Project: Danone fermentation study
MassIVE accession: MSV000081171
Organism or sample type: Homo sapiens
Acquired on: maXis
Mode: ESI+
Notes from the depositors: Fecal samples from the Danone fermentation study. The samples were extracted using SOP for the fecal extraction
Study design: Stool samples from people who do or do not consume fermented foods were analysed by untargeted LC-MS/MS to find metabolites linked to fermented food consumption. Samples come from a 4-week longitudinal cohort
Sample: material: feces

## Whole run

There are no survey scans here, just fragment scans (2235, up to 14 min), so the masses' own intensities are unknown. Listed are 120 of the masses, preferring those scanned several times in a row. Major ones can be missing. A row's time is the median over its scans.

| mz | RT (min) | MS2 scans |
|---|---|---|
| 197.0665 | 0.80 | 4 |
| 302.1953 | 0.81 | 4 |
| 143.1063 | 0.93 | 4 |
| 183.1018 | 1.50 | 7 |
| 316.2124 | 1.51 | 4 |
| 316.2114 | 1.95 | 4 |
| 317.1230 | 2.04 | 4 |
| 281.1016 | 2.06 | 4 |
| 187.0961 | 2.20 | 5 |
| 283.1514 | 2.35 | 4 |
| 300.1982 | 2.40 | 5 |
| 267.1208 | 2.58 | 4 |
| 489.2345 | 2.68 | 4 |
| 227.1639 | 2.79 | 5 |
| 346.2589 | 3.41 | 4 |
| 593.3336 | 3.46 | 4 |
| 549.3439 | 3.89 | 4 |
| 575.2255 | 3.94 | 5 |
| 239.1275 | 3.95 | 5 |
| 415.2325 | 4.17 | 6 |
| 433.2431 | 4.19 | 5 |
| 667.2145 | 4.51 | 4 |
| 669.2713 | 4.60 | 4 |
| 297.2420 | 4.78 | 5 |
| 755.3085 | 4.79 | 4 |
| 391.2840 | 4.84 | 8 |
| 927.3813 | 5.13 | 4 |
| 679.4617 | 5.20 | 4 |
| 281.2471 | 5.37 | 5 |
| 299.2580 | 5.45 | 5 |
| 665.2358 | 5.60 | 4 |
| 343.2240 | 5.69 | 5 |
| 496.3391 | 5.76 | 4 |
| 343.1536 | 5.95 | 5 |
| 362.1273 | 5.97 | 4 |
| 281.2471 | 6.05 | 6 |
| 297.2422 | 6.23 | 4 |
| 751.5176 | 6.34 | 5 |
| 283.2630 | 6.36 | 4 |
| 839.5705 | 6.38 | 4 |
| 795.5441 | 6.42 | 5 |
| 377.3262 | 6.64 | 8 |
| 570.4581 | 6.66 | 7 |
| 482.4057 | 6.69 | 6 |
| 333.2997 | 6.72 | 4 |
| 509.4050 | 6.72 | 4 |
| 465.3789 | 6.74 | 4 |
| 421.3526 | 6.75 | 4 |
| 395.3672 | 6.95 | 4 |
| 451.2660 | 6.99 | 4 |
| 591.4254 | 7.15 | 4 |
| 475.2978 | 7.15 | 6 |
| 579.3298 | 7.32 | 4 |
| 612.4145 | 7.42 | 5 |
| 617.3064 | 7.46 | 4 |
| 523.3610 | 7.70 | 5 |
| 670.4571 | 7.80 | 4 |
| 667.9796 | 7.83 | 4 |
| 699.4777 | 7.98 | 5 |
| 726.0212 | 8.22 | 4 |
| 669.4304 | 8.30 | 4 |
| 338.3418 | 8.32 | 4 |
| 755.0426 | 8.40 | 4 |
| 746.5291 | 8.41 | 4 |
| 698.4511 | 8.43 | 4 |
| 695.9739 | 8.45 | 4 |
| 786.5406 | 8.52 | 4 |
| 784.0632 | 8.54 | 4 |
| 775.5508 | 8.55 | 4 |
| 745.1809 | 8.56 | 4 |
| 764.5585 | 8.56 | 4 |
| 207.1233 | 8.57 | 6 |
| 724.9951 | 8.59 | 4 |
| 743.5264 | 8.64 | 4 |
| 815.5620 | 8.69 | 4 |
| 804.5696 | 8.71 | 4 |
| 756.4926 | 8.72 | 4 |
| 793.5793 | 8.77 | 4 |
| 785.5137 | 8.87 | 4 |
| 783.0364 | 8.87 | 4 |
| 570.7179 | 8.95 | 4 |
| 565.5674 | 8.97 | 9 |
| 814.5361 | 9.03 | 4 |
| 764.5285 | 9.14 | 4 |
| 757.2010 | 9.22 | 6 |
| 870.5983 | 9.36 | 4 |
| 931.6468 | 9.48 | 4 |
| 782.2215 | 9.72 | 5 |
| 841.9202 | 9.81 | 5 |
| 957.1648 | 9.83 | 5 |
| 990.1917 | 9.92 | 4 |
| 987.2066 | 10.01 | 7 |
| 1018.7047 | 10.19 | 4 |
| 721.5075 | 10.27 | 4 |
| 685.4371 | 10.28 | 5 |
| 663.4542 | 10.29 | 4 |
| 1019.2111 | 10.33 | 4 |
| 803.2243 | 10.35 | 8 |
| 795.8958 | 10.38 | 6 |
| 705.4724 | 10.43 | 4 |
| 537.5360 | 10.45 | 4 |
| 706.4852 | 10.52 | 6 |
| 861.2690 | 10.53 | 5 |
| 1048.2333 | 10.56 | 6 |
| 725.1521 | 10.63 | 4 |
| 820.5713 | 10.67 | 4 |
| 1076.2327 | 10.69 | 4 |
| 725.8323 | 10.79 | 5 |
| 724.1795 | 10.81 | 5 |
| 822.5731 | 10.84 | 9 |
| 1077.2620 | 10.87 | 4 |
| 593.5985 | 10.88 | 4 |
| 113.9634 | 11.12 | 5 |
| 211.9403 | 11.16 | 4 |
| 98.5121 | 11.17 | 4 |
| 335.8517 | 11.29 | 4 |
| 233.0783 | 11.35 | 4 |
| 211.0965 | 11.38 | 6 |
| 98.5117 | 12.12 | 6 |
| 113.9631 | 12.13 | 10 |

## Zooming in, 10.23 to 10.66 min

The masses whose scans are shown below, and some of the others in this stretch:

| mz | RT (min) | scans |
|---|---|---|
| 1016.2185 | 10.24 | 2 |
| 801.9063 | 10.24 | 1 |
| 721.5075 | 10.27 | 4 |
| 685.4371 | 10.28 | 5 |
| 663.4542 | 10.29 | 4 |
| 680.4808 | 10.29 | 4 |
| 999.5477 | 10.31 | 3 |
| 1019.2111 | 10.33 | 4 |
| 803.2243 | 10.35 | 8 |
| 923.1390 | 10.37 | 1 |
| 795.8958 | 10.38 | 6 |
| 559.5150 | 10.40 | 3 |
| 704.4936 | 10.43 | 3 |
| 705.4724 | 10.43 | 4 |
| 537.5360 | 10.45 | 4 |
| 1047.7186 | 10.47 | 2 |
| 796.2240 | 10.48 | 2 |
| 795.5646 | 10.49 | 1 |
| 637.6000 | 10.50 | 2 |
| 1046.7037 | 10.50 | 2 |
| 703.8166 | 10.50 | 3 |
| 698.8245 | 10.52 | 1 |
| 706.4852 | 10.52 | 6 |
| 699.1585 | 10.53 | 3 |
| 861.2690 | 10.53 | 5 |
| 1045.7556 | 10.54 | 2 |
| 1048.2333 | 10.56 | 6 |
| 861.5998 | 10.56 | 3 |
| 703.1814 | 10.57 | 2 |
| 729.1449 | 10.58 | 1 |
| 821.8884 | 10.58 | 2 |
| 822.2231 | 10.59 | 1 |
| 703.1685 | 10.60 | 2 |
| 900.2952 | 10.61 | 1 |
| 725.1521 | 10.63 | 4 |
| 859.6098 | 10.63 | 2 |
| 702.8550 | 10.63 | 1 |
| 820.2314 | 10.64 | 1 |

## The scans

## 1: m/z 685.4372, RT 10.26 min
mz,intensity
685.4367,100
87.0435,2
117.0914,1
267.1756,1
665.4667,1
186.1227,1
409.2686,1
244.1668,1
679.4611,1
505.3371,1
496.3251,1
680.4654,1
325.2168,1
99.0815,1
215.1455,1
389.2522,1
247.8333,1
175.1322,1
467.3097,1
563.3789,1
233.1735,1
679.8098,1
Tentative composition C42H63NaO4P+. This ion alone may not settle the call.

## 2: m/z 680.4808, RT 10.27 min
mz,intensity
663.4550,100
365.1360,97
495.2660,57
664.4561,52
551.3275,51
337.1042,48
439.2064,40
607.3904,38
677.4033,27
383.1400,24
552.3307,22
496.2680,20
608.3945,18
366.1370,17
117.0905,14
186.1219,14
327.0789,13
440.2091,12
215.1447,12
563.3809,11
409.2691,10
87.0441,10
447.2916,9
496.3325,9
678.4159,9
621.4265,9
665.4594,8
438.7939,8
Tentative composition C42H67NO4P+.

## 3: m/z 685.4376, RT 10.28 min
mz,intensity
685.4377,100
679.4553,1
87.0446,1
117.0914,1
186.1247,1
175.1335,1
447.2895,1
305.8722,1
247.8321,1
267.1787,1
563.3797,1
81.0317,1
Tentative composition C42H63NaO4P+. This ion alone may not settle the call.

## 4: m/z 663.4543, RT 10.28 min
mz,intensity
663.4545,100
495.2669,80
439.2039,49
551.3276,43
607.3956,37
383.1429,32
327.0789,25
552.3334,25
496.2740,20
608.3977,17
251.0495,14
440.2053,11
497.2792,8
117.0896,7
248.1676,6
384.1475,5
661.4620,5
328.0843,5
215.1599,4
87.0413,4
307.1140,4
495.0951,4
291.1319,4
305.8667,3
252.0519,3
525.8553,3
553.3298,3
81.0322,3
Ion formula C42H64O4P+; adduct and structure open.

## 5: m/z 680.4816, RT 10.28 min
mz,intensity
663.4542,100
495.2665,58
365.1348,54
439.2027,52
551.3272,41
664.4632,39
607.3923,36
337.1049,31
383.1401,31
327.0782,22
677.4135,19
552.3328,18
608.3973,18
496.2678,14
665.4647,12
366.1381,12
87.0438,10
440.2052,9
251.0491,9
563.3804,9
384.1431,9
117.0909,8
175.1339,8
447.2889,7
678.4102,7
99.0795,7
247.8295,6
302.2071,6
[M+NH4]+ of C42H63O4P, probably Tris(2,4-di-tert-butylphenyl)phosphate, CC(C)(C)c1ccc(OP(=O)(Oc2ccc(C(C)(C)C)cc2C(C)(C)C)Oc2ccc(C(C)(C)C)cc2C(C)(C)C)c(C(C)(C)C)c1. Class: Organic phosphoric acids and derivatives.
Chance of each structure for C42H63O4P [M+NH4]+:
  Tris(2,4-di-tert-butylphenyl)phosphate, CC(C)(C)c1ccc(OP(=O)(Oc2ccc(C(C)(C)C)cc2C(C)(C)C)Oc2ccc(C(C)(C)C)cc2C(C)(C)C)c(C(C)(C)C)c1: 0.79
  not listed: 0.21
Peak formulas, by exact mass:
  663.4542 C42H64O4P+ loss of NH3
  608.3973 C38H57O4P+•
  551.3272 C34H48O4P+
  495.2665 C30H40O4P+
  439.2027 C26H32O4P+
  383.1401 C22H24O4P+
  327.0782 C18H16O4P+
  99.0795 C6H11O+

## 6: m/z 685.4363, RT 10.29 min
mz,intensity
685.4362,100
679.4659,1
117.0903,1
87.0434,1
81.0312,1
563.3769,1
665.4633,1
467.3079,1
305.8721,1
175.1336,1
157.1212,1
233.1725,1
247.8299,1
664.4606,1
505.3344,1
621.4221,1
Appears at about the same time as scan 5, and the two masses fit one molecule, C42H63O4P, as [M+NH4]+ there and [M+Na]+ here. So this ion is probably C42H63NaO4P+.

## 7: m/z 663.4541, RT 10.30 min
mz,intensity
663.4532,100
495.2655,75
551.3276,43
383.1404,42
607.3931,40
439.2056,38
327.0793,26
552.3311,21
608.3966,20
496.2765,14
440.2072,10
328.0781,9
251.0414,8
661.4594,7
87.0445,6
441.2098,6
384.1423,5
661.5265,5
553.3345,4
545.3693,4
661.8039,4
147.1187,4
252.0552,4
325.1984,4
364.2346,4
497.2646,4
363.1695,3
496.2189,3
Comes out with scan 5, and the two masses fit one molecule, C42H63O4P, as [M+NH4]+ there and [M+H]+ here. The ion is then C42H64O4P+.
Peak formulas, by exact mass:
  663.4532 precursor
  551.3276 C34H48O4P+
  495.2655 C30H40O4P+
  383.1404 C22H24O4P+

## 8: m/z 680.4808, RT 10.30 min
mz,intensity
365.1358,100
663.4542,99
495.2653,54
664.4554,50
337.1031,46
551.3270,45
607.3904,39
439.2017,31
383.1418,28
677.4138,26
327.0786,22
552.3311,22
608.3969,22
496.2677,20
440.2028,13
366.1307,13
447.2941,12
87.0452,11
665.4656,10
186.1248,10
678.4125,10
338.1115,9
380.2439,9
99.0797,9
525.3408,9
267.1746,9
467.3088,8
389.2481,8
Tentative composition C42H67NO4P+.

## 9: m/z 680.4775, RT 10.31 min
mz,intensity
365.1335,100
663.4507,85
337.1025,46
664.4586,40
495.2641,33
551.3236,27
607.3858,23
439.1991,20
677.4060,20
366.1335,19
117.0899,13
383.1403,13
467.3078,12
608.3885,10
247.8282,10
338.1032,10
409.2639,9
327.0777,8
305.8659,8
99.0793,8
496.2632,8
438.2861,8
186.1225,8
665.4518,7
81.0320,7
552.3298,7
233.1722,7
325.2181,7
Tentative composition C42H67NO4P+.

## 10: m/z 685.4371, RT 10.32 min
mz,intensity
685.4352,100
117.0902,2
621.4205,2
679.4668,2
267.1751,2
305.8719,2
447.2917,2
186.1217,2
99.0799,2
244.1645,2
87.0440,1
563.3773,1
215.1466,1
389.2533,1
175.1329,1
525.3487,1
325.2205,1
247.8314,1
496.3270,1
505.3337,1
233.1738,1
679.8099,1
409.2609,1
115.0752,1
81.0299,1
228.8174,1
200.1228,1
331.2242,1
Comes out with scan 5, and together they fit one molecule, C42H63O4P, as [M+NH4]+ there and [M+Na]+ here. So this ion is probably C42H63NaO4P+.

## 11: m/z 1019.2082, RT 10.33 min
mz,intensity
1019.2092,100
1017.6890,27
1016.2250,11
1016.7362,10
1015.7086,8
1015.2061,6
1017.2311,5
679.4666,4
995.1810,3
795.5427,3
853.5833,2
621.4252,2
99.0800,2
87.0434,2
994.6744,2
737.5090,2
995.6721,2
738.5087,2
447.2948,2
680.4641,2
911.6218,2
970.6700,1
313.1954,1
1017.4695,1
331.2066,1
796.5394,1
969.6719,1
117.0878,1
By mass alone: 99.0800 C6H11O+, 87.0434 C4H7O2+.

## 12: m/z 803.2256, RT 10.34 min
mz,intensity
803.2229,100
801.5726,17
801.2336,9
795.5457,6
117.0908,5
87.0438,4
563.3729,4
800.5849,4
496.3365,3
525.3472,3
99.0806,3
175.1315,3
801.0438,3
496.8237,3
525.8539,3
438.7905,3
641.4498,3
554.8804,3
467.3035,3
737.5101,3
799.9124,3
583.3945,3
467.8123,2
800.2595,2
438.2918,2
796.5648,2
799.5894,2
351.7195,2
By mass alone: 117.0908 C6H13O2+, 99.0806 C6H11O+, 87.0438 C4H7O2+.

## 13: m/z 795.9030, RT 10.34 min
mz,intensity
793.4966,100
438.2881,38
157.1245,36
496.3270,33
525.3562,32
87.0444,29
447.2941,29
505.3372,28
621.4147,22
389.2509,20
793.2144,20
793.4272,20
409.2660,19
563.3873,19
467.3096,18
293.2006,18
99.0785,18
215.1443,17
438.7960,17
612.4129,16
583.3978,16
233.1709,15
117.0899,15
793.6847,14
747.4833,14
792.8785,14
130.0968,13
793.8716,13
By mass alone: 130.0968 C5H12N3O+, 87.0444 C4H7O2+.

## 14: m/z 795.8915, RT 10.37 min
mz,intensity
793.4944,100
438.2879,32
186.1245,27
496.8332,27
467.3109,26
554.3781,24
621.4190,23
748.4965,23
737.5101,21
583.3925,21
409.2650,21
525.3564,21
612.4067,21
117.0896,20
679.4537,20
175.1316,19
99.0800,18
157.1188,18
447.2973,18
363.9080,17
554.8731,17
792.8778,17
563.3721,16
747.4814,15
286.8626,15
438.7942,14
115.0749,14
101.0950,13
By mass alone: 115.0749 C6H11O2+, 99.0800 C6H11O+.

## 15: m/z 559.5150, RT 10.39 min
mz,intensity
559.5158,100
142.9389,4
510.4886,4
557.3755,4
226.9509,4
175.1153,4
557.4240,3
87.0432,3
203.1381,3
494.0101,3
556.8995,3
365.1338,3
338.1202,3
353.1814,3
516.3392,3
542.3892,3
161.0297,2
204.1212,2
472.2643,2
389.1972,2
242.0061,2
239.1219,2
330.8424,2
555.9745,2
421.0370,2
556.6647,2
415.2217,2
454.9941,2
Tentative composition C34H68N2NaO2+. This ion alone may not settle the call.

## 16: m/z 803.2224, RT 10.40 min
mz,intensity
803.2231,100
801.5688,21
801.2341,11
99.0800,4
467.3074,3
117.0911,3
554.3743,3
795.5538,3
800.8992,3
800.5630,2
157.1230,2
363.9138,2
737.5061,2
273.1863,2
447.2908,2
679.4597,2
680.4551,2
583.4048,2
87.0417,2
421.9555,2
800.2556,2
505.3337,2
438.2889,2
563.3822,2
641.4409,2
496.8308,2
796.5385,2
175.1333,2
By mass alone: 117.0911 C6H13O2+, 99.0800 C6H11O+.

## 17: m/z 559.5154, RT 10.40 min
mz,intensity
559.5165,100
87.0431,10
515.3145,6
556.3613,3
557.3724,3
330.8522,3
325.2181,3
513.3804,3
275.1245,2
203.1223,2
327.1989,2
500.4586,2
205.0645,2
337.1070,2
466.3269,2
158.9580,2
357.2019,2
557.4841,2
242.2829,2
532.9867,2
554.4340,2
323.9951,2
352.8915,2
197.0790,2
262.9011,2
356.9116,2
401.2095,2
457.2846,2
Tentative composition C34H68N2NaO2+. This ion alone may not settle the call.

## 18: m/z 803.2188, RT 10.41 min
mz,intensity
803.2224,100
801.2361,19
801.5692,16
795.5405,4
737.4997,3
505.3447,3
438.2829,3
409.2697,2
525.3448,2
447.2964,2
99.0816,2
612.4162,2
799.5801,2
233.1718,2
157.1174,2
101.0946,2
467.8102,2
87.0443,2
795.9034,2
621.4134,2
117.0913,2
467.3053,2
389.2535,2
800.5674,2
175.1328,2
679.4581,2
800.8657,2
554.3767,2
By mass alone: 117.0913 C6H13O2+, 87.0443 C4H7O2+.

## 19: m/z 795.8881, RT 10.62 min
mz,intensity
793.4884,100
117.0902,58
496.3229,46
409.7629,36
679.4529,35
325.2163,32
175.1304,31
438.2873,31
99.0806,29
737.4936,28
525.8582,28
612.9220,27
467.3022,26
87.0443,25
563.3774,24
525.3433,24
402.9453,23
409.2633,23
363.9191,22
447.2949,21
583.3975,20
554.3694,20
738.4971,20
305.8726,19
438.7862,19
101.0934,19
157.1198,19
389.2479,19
By mass alone: 99.0806 C6H11O+, 87.0443 C4H7O2+.

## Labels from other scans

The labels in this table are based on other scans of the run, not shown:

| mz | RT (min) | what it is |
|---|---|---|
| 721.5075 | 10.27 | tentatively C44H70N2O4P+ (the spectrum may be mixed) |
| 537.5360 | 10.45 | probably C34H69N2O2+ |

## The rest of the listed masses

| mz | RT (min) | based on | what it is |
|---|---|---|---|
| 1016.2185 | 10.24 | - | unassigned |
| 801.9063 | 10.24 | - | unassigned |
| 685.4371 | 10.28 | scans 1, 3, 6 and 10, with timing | probably [M+Na]+ of the molecule that gives 680.4808 (likely Tris(2,4-di-tert-butylphenyl)phosphate), usually a lab contaminant |
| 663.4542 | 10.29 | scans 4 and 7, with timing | probably [M+H]+ of the molecule that gives 680.4808 (likely Tris(2,4-di-tert-butylphenyl)phosphate), usually a lab contaminant |
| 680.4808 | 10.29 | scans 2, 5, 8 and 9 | likely Tris(2,4-di-tert-butylphenyl)phosphate, C42H63O4P [M+NH4]+, usually a lab contaminant |
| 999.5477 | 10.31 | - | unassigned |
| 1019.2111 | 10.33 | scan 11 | unassigned |
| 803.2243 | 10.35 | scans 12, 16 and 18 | unassigned |
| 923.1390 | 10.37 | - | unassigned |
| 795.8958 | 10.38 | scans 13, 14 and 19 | unassigned |
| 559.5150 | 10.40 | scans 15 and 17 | tentatively C34H68N2NaO2+ |
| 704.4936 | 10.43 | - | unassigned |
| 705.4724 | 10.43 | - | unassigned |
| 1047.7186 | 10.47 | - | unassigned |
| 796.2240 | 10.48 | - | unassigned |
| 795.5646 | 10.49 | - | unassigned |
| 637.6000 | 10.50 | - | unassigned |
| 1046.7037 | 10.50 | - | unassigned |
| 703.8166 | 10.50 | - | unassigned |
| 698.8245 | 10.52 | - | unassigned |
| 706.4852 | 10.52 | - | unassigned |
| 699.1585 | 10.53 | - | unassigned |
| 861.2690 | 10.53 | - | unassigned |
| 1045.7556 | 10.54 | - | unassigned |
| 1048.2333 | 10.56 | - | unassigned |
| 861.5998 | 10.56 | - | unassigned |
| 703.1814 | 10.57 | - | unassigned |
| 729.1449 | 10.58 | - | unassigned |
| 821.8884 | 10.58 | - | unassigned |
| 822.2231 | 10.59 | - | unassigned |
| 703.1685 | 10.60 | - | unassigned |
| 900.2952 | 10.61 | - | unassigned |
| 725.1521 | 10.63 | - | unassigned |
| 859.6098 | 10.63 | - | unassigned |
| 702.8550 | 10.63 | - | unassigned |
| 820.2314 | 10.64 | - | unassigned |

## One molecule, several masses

- At 10.29 min, 3 masses probably come from one molecule, likely Tris(2,4-di-tert-butylphenyl)phosphate (C42H63O4P), usually a lab contaminant: 680.4808 [M+NH4]+, 663.4542 [M+H]+ and 685.4371 [M+Na]+.